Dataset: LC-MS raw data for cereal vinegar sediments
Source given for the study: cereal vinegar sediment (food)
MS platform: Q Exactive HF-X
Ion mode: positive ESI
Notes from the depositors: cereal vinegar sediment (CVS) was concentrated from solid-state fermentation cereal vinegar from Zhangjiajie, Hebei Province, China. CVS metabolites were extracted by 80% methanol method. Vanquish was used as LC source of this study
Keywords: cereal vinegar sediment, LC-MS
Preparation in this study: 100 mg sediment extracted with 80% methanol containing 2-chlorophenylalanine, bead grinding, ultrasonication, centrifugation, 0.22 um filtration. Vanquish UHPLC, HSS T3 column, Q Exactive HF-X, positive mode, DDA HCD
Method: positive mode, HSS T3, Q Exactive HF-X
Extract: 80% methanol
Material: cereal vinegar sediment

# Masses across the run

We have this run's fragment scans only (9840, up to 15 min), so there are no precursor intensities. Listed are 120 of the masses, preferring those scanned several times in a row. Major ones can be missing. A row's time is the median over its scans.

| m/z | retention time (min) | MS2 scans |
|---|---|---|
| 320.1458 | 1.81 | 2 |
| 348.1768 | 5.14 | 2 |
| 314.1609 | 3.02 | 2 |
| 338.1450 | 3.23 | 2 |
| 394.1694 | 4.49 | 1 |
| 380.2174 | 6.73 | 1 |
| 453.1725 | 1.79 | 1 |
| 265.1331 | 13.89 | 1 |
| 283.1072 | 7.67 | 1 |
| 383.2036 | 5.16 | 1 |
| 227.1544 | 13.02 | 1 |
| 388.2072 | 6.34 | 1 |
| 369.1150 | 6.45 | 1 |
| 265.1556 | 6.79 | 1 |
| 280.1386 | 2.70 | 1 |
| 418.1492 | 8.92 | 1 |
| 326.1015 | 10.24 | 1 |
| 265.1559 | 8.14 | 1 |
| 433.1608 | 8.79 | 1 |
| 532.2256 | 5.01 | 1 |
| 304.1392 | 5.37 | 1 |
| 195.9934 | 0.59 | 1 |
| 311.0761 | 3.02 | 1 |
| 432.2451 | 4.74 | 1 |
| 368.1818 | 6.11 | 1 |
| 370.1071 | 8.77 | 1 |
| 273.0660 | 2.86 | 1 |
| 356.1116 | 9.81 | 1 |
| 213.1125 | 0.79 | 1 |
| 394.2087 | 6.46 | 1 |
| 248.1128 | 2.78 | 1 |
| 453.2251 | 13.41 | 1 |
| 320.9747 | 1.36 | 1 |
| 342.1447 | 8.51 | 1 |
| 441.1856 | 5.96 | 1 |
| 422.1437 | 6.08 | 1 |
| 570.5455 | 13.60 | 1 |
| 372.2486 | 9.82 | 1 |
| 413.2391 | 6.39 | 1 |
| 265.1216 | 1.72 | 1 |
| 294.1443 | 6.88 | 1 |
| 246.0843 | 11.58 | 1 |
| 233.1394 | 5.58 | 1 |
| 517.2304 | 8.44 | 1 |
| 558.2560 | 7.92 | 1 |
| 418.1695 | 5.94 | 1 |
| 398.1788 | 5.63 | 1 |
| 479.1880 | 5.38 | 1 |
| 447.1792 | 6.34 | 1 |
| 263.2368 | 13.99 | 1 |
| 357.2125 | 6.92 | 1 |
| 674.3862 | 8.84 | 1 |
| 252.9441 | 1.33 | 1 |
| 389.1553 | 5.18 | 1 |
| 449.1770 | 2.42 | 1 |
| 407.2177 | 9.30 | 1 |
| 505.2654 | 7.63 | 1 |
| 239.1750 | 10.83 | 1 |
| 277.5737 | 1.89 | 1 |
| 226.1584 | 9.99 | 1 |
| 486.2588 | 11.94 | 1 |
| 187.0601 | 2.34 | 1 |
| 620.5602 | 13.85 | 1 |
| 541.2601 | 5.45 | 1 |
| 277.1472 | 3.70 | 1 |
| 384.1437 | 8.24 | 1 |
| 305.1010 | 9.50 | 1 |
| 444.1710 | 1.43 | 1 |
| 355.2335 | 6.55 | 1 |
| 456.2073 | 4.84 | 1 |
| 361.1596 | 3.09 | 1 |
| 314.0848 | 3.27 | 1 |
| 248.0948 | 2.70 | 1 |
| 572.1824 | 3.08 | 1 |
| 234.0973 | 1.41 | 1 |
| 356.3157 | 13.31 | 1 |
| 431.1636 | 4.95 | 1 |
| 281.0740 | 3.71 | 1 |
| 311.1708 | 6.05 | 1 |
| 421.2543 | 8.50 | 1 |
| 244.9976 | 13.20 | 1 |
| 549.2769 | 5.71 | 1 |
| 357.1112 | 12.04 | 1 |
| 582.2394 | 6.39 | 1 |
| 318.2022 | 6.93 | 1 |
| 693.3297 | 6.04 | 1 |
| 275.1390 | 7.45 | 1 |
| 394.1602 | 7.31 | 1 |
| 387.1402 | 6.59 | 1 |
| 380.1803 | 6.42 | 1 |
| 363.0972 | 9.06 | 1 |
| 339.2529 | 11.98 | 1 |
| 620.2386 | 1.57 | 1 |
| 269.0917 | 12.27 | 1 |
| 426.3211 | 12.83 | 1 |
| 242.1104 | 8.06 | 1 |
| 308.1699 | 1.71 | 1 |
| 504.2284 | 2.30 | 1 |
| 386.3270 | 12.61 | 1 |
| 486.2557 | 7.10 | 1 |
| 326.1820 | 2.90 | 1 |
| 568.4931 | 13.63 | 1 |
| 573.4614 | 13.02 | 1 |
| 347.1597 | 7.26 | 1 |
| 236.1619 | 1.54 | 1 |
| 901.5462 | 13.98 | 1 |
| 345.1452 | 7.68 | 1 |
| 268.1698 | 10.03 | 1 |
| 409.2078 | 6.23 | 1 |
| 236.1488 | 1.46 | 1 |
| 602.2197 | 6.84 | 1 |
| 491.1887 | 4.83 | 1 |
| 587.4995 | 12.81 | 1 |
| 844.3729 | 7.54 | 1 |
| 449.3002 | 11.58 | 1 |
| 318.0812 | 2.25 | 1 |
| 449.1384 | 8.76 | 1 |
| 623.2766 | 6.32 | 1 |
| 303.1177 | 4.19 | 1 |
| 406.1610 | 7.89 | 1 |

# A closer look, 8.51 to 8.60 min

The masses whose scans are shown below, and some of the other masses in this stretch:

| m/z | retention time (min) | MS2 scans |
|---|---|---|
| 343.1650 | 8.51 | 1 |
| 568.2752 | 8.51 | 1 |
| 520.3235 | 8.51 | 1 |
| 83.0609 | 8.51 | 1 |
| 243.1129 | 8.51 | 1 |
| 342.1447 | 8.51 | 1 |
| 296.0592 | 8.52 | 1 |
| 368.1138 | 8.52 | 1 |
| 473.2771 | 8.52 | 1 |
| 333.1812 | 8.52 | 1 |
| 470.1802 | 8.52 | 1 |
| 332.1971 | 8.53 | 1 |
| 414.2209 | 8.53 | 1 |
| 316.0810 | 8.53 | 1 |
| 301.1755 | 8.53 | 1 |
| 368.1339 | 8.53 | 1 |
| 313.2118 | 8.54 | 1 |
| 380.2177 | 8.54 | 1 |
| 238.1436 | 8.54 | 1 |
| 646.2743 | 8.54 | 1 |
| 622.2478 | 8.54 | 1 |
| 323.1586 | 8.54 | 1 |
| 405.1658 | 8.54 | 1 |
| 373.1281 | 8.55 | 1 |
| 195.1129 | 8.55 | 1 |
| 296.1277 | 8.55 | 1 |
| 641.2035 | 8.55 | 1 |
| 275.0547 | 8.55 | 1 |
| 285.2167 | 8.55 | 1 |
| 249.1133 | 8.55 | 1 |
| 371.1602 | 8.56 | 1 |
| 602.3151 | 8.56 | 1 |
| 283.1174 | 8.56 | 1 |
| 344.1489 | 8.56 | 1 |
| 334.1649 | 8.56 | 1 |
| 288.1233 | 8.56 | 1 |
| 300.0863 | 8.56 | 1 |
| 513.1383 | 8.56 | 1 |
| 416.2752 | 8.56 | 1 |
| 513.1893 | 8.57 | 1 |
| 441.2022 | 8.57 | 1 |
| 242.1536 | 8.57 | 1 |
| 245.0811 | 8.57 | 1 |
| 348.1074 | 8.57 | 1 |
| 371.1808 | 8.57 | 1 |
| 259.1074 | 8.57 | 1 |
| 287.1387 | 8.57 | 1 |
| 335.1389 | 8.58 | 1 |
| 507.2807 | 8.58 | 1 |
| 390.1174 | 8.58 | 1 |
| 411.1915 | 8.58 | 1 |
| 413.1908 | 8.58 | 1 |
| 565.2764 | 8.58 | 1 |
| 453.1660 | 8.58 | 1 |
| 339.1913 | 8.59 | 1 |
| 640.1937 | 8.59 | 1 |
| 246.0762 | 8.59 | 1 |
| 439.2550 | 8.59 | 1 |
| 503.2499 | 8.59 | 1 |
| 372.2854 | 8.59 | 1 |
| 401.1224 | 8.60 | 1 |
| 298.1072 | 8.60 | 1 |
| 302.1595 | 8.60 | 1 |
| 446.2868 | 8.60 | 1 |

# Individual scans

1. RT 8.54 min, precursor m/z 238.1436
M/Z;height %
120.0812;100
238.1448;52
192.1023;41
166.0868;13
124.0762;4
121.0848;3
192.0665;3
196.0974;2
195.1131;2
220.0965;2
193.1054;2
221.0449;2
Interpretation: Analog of 2-(N-Ethyl-m-toluidino)ethanol (CCN(CCO)c1cccc(C)c1); mass difference +58.0055, +C2H2O2. So [M+H]+ of C13H19NO3. The link is tentative.
Fragment ions:
  120.0812 = C8H10N+ loss of C5H10O3
  166.0868 = C9H12NO2+ loss of C4H8O
  192.1023 = C11H14NO2+ loss of C2H6O
  238.1448 = C13H20NO3+ precursor

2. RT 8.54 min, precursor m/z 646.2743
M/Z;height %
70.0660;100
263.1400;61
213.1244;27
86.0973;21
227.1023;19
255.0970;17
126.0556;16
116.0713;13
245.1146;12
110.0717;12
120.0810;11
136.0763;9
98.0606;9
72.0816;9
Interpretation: Low-mass fragments fit 136.0763 C8H10NO+, 126.0556 C6H8NO2+, 120.0810 C8H10N+, 116.0713 C5H10NO2+, 110.0717 C5H8N3+, 98.0606 C5H8NO+, 86.0973 C5H12N+, 72.0816 C4H10N+, 70.0660 C4H8N+. Often a marker: 86.0973 (leucine or isoleucine immonium), 70.0660 (proline immonium); isomers are possible.

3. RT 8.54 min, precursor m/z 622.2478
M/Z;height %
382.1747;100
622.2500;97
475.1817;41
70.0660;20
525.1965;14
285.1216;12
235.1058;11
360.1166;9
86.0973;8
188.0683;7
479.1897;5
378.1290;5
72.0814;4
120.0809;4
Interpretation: Low-mass fragments fit 86.0973 C5H12N+, 70.0660 C4H8N+. Often a marker: 70.0660 (proline immonium); isomers are possible.

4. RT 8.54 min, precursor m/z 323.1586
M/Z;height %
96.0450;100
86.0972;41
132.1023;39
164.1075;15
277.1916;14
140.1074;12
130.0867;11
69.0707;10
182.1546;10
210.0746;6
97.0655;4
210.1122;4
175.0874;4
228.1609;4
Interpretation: Low-mass fragments fit 164.1075 C10H14NO+, 140.1074 C8H14NO+, 132.1023 C6H14NO2+, 130.0867 C6H12NO2+, 96.0450 C5H6NO+, 86.0972 C5H12N+, 69.0707 C5H9+. Often a marker: 86.0972 (leucine or isoleucine immonium); isomers are possible.

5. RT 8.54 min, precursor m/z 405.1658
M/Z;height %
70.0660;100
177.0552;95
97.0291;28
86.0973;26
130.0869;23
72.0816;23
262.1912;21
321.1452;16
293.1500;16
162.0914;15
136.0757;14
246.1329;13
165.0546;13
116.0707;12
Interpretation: Likely formula C20H24N2O7 ([M+H]+, ion C20H25N2O7+).
Fragment ions:
  70.0660 = C4H8N+
  72.0816 = C4H10N+
  86.0973 = C5H12N+
  97.0291 = C5H5O2+
  116.0707 = C5H10NO2+
  130.0869 = C6H12NO2+
  136.0757 = C8H10NO+
  162.0914 = C10H12NO+
  165.0546 = C9H9O3+
  177.0552 = C10H9O3+
  293.1500 = C15H21N2O4+ loss of C5H4O3
  321.1452 = C16H21N2O5+ loss of C4H4O2

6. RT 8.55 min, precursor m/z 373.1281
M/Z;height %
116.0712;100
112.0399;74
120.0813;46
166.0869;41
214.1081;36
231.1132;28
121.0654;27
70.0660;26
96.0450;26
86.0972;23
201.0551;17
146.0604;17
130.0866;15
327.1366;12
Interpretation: Low-mass fragments fit 146.0604 C9H8NO+, 130.0866 C6H12NO2+, 121.0654 C8H9O+, 120.0813 C8H10N+, 116.0712 C5H10NO2+, 112.0399 C5H6NO2+, 96.0450 C5H6NO+, 86.0972 C5H12N+, 70.0660 C4H8N+. Often a marker: 120.0813 (phenylalanine immonium), 86.0972 (leucine or isoleucine immonium), 70.0660 (proline immonium); isomers are possible.

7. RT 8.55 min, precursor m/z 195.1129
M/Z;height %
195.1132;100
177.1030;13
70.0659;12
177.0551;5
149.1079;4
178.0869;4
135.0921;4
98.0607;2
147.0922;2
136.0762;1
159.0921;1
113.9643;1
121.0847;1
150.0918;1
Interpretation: Ion formula C10H15N2O2+; adduct and structure open.
Fragment ions:
  70.0659 = C4H8N+ loss of C6H7NO2
  98.0607 = C5H8NO+ loss of C5H7NO
  135.0921 = C8H11N2+ loss of C2H4O2
  136.0762 = C8H10NO+ loss of C2H5NO
  147.0922 = C9H11N2+ loss of CH4O2
  149.1079 = C9H13N2+ loss of CH2O2
  150.0918 = C9H12NO+ loss of CH3NO
  159.0921 = C10H11N2+ loss of 2 H2O
  177.1030 = C10H13N2O+ loss of H2O
  178.0869 = C10H12NO2+ loss of NH3
  195.1132 = C10H15N2O2+ precursor
Chance of each structure for C10H14N2O2 [M+H]+:
  O=C1C2CCCN2C(=O)C2CCCN12: 0.15
  Laccarin, CC(O)=C1C(O)=NC2C1=NCCC2C: 0.06
  none of these: 0.79

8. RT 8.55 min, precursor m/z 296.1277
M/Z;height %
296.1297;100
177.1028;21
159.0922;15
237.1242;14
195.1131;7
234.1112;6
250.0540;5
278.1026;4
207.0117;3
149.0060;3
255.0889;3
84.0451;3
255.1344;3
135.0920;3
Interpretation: Low-mass fragments fit 159.0922 C10H11N2+, 135.0920 C8H11N2+, 84.0451 C4H6NO+. Often a marker: 159.0922 (tryptophan immonium); isomers are possible.

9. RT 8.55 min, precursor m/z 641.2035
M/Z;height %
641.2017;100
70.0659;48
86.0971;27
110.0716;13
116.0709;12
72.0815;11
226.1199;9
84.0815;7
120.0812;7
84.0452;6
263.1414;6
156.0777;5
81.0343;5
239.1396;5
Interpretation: Low-mass fragments fit 156.0777 C6H10N3O2+, 120.0812 C8H10N+, 116.0709 C5H10NO2+, 110.0716 C5H8N3+, 86.0971 C5H12N+, 84.0815 C5H10N+, 84.0452 C4H6NO+, 81.0343 C5H5O+, 72.0815 C4H10N+, 70.0659 C4H8N+. Often a marker: 110.0716 (histidine immonium), 86.0971 (leucine or isoleucine immonium), 70.0659 (proline immonium); isomers are possible.

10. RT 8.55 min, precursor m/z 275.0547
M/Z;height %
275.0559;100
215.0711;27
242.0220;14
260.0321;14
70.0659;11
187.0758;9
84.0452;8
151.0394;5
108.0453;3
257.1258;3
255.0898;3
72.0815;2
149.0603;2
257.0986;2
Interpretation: Likely calcium adduct ion: CaC8H15N2O6+.

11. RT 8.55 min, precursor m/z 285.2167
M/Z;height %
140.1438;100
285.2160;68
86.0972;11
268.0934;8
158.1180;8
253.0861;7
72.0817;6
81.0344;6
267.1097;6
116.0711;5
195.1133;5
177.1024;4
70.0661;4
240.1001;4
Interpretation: Ranked ion formulas (unconfirmed): C15H29N2O3+, score 0.82. The first would be C15H28N2O3 as [M+H]+. If C15H29N2O3+: assigned ions: 158.1180 C8H16NO2+, 140.1438 C9H18N+, 116.0711 C5H10NO2+, 86.0972 C5H12N+, 81.0344 C5H5O+, 72.0817 C4H10N+, 70.0661 C4H8N+.

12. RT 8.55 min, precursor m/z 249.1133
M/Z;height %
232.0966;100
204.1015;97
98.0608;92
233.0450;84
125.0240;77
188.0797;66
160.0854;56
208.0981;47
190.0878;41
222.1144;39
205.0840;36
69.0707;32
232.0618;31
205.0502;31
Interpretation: Low-mass fragments fit 125.0240 C6H5O3+, 98.0608 C5H8NO+, 69.0707 C5H9+.

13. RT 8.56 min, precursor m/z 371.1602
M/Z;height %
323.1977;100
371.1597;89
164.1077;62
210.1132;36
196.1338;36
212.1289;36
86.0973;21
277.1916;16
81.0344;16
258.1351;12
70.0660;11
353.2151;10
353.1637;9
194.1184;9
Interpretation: Low-mass fragments fit 164.1077 C10H14NO+, 86.0973 C5H12N+, 70.0660 C4H8N+. Often a marker: 86.0973 (leucine or isoleucine immonium); isomers are possible.

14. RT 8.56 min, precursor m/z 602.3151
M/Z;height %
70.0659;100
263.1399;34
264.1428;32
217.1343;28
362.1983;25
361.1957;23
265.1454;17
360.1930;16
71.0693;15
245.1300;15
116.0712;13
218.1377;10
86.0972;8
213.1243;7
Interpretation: Low-mass fragments fit 116.0712 C5H10NO2+, 86.0972 C5H12N+, 70.0659 C4H8N+. Often a marker: 70.0659 (proline immonium); isomers are possible.

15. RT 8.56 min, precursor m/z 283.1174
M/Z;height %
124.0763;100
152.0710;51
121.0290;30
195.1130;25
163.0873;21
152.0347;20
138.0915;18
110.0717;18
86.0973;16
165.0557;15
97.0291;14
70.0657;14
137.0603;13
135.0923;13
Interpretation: Precursor loses C6H10O4 to 137.0603. Low-mass fragments fit 152.0710 C8H10NO2+, 138.0915 C8H12NO+, 135.0923 C8H11N2+, 124.0763 C7H10NO+, 110.0717 C5H8N3+, 97.0291 C5H5O2+, 86.0973 C5H12N+, 70.0657 C4H8N+. Often a marker: 110.0717 (histidine immonium), 86.0973 (leucine or isoleucine immonium); isomers are possible.

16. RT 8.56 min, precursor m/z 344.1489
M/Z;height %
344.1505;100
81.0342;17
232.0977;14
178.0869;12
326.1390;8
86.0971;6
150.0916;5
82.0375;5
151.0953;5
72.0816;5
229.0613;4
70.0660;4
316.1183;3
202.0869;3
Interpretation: Ion formula C19H22NO5+; adduct and structure open.
Fragment ions:
  70.0660 = C4H8N+
  72.0816 = C4H10N+
  81.0342 = C5H5O+
  86.0971 = C5H12N+
  150.0916 = C9H12NO+ loss of C10H10O4
  178.0869 = C10H12NO2+ loss of C9H10O3
  202.0869 = C12H12NO2+ loss of C7H10O3
  232.0977 = C13H14NO3+ loss of C6H8O2
  316.1183 = C17H18NO5+ loss of C2H4
  344.1505 = C19H22NO5+ precursor

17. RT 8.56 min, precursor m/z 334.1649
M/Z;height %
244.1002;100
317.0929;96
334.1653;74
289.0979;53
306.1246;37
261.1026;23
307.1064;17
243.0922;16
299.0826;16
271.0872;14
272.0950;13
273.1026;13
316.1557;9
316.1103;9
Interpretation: Likely metal adduct ion.

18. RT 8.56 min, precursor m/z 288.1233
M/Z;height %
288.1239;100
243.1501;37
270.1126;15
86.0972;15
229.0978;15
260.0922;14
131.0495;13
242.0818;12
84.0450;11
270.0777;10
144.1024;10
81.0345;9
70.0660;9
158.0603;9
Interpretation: Ion formula probably C16H18NO4+.
Fragment ions:
  70.0660 = C4H8N+
  81.0345 = C5H5O+
  84.0450 = C4H6NO+
  86.0972 = C5H12N+
  131.0495 = C9H7O+ loss of C7H11NO3
  158.0603 = C10H8NO+ loss of C6H10O3
  242.0818 = C14H12NO3+ loss of C2H6O
  260.0922 = C14H14NO4+ loss of C2H4
  288.1239 = C16H18NO4+ precursor

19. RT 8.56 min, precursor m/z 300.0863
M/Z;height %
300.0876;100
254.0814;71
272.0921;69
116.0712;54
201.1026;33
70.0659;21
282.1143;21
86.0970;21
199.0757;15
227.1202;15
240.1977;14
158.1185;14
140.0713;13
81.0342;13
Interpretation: Ion formula probably C16H14NO5+.

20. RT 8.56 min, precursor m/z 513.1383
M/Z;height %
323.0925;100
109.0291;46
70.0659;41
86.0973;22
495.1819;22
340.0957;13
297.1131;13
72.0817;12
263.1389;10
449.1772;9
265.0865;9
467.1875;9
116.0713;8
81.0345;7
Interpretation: Low-mass fragments fit 116.0713 C5H10NO2+, 109.0291 C6H5O2+, 86.0973 C5H12N+, 70.0659 C4H8N+. Often a marker: 86.0973 (leucine or isoleucine immonium), 70.0659 (proline immonium); isomers are possible.

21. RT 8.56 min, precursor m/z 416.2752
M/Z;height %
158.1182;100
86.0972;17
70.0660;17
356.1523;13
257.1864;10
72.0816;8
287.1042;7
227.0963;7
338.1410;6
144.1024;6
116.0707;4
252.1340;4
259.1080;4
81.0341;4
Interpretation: Likely formula C20H37N3O6 ([M+H]+, ion C20H38N3O6+). A better scan would help confirm this.
Fragment ions:
  70.0660 = C4H8N+
  72.0816 = C4H10N+
  86.0972 = C5H12N+
  116.0707 = C5H10NO2+
  144.1024 = C7H14NO2+
  158.1182 = C8H16NO2+
  257.1864 = C13H25N2O3+ loss of C7H13NO3

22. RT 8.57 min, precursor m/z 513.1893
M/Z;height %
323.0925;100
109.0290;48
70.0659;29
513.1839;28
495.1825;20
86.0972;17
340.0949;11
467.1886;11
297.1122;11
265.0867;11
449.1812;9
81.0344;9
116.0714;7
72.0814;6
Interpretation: Ranked ion formulas (unconfirmed): C23H33N2O9S+, score 0.30; C30H26N4NaO3+, score 0.10. Low-mass fragments fit 116.0714 C5H10NO2+, 109.0290 C6H5O2+, 86.0972 C5H12N+, 81.0344 C5H5O+, 72.0814 C4H10N+, 70.0659 C4H8N+. Often a marker: 86.0972 (leucine or isoleucine immonium), 70.0659 (proline immonium); isomers are possible.

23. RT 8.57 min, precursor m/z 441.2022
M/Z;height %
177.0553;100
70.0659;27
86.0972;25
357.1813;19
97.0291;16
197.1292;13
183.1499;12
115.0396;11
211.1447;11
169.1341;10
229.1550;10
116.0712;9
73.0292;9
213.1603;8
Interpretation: Ranked ion formulas (unconfirmed): C24H29N2O6+, score 0.66. The first would be C24H28N2O6 as [M+H]+. If C24H29N2O6+: fragments: 357.1813 C20H25N2O4+, 229.1550 C11H21N2O3+, 213.1603 C11H21N2O2+, 211.1447 C11H19N2O2+, 197.1292 C10H17N2O2+, 183.1499 C10H19N2O+, 177.0553 C10H9O3+, 169.1341 C9H17N2O+, 116.0712 C5H10NO2+, 115.0396 C5H7O3+, 97.0291 C5H5O2+, 86.0972 C5H12N+, 73.0292 C3H5O2+, 70.0659 C4H8N+.

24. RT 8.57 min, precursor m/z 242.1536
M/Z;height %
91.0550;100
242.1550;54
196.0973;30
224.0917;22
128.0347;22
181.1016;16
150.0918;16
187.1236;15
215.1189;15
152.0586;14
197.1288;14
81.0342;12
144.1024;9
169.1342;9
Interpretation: Ion formula C16H20NO+; adduct and structure open. Class: Benzene and substituted derivatives.
Fragment ions:
  81.0342 = C5H5O+ loss of C11H15N
  91.0550 = C7H7+ loss of C9H13NO
  150.0918 = C9H12NO+ loss of C7H8
  181.1016 = C14H13+ loss of C2H7NO
  242.1550 = C16H20NO+ precursor

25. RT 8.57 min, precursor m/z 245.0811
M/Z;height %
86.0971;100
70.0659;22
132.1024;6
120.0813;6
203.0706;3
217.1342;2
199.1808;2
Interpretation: Low-mass fragments fit 86.0971 C5H12N+, 70.0659 C4H8N+. Often a marker: 86.0971 (leucine or isoleucine immonium), 70.0659 (proline immonium); isomers are possible.

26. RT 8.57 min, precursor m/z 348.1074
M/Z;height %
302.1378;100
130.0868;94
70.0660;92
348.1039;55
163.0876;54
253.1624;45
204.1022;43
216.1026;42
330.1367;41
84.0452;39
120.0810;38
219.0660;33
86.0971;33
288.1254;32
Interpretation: Precursor loses C5H7NO3 to 219.0660. Low-mass fragments fit 130.0868 C6H12NO2+, 120.0810 C8H10N+, 86.0971 C5H12N+, 84.0452 C4H6NO+, 70.0660 C4H8N+. Often a marker: 120.0810 (phenylalanine immonium), 86.0971 (leucine or isoleucine immonium), 84.0452 (glutamate or glutamine fragment); isomers are possible.

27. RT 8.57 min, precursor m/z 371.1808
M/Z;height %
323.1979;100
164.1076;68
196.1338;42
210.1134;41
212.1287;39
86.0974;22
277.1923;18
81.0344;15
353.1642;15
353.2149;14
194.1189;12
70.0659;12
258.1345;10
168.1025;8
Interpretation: Ion formula probably C17H27N2O7+. Another ion of the same compound would help confirm this.
Fragment ions:
  70.0659 = C4H8N+
  81.0344 = C5H5O+
  86.0974 = C5H12N+
  164.1076 = C10H14NO+
  168.1025 = C9H14NO2+
  194.1189 = C11H16NO2+ loss of C6H11NO5
  196.1338 = C11H18NO2+ loss of C6H9NO5
  210.1134 = C11H16NO3+ loss of C6H11NO4
  212.1287 = C11H18NO3+ loss of C6H9NO4
  258.1345 = C12H20NO5+ loss of C5H7NO2

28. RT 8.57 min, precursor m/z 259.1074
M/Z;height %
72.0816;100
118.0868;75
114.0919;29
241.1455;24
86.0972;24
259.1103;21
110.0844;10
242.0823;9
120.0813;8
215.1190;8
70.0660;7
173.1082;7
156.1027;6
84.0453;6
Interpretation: Ion formula probably C14H15N2O3+.

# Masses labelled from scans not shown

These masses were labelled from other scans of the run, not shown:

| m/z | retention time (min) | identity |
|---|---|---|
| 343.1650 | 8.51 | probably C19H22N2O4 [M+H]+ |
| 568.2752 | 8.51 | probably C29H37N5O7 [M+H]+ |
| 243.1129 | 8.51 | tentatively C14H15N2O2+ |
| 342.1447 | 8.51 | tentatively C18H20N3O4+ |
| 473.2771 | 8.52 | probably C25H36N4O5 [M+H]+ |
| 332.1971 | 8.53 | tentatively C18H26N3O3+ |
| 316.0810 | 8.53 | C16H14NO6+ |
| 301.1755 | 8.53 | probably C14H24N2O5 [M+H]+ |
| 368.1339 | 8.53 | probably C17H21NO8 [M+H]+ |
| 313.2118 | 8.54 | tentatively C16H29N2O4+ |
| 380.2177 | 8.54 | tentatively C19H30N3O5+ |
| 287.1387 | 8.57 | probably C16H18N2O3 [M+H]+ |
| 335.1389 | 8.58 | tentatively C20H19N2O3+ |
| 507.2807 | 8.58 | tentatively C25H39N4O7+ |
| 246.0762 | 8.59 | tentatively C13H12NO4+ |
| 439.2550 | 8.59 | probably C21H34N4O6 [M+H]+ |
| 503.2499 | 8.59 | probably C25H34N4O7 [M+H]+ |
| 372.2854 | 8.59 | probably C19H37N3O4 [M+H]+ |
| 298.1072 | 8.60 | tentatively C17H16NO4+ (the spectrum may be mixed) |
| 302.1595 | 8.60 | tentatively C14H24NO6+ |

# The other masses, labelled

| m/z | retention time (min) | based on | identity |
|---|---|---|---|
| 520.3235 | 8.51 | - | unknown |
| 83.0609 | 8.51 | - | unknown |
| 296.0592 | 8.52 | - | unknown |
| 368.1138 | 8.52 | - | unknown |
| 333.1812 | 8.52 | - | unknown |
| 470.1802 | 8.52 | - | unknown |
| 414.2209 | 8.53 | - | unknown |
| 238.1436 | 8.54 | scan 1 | probably C13H19NO3 [M+H]+ |
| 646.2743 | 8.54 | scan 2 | unknown |
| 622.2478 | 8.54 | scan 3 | unknown |
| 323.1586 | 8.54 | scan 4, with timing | probably [M+Na]+ of the molecule that gives 301.1755 (C14H24N2O5) |
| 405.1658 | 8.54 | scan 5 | probably C20H24N2O7 [M+H]+ |
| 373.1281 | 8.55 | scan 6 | unknown |
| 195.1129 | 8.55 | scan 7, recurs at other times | C10H15N2O2+ (perhaps background, or a peak's tail) |
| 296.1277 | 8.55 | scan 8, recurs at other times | unknown (perhaps background, or a peak's tail) |
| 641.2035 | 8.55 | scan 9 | unknown |
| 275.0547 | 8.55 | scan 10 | probably a calcium adduct ion |
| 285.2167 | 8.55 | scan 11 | unknown |
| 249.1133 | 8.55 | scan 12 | unknown |
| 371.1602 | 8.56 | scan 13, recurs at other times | unknown (perhaps background, or a peak's tail) |
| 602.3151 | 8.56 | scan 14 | unknown |
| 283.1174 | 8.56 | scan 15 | unknown |
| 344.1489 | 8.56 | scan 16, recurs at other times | C19H22NO5+ (perhaps background, or a peak's tail) |
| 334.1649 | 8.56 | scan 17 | probably a metal adduct ion |
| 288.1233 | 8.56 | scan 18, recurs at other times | tentatively C16H18NO4+ (perhaps background, or a peak's tail) |
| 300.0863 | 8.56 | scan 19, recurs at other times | tentatively C16H14NO5+ (perhaps background, or a peak's tail) |
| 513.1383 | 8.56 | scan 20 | unknown |
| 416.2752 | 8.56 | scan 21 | probably C20H37N3O6 [M+H]+ |
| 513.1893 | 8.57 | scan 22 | unknown |
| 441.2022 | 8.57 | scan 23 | unknown |
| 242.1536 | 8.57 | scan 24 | C16H20NO+ |
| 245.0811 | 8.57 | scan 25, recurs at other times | unknown (perhaps background, or a peak's tail) |
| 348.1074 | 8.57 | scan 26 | unknown |
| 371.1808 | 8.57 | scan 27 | tentatively C17H27N2O7+ |
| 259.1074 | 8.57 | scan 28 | tentatively C14H15N2O3+ |
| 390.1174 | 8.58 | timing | probably [M+Na]+ of the molecule that gives 368.1339 (C17H21NO8) |
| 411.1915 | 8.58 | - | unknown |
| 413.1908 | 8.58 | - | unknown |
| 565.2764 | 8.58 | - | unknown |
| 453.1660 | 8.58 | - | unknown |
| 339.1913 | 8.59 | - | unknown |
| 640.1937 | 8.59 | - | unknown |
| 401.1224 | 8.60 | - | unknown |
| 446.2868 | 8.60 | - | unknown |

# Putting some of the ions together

- At 8.53 min, 2 masses probably come from one molecule, C14H24N2O5: 301.1755 [M+H]+ and 323.1586 [M+Na]+.
- At 8.53 min, 2 masses probably come from one molecule, C17H21NO8: 368.1339 [M+H]+ and 390.1174 [M+Na]+.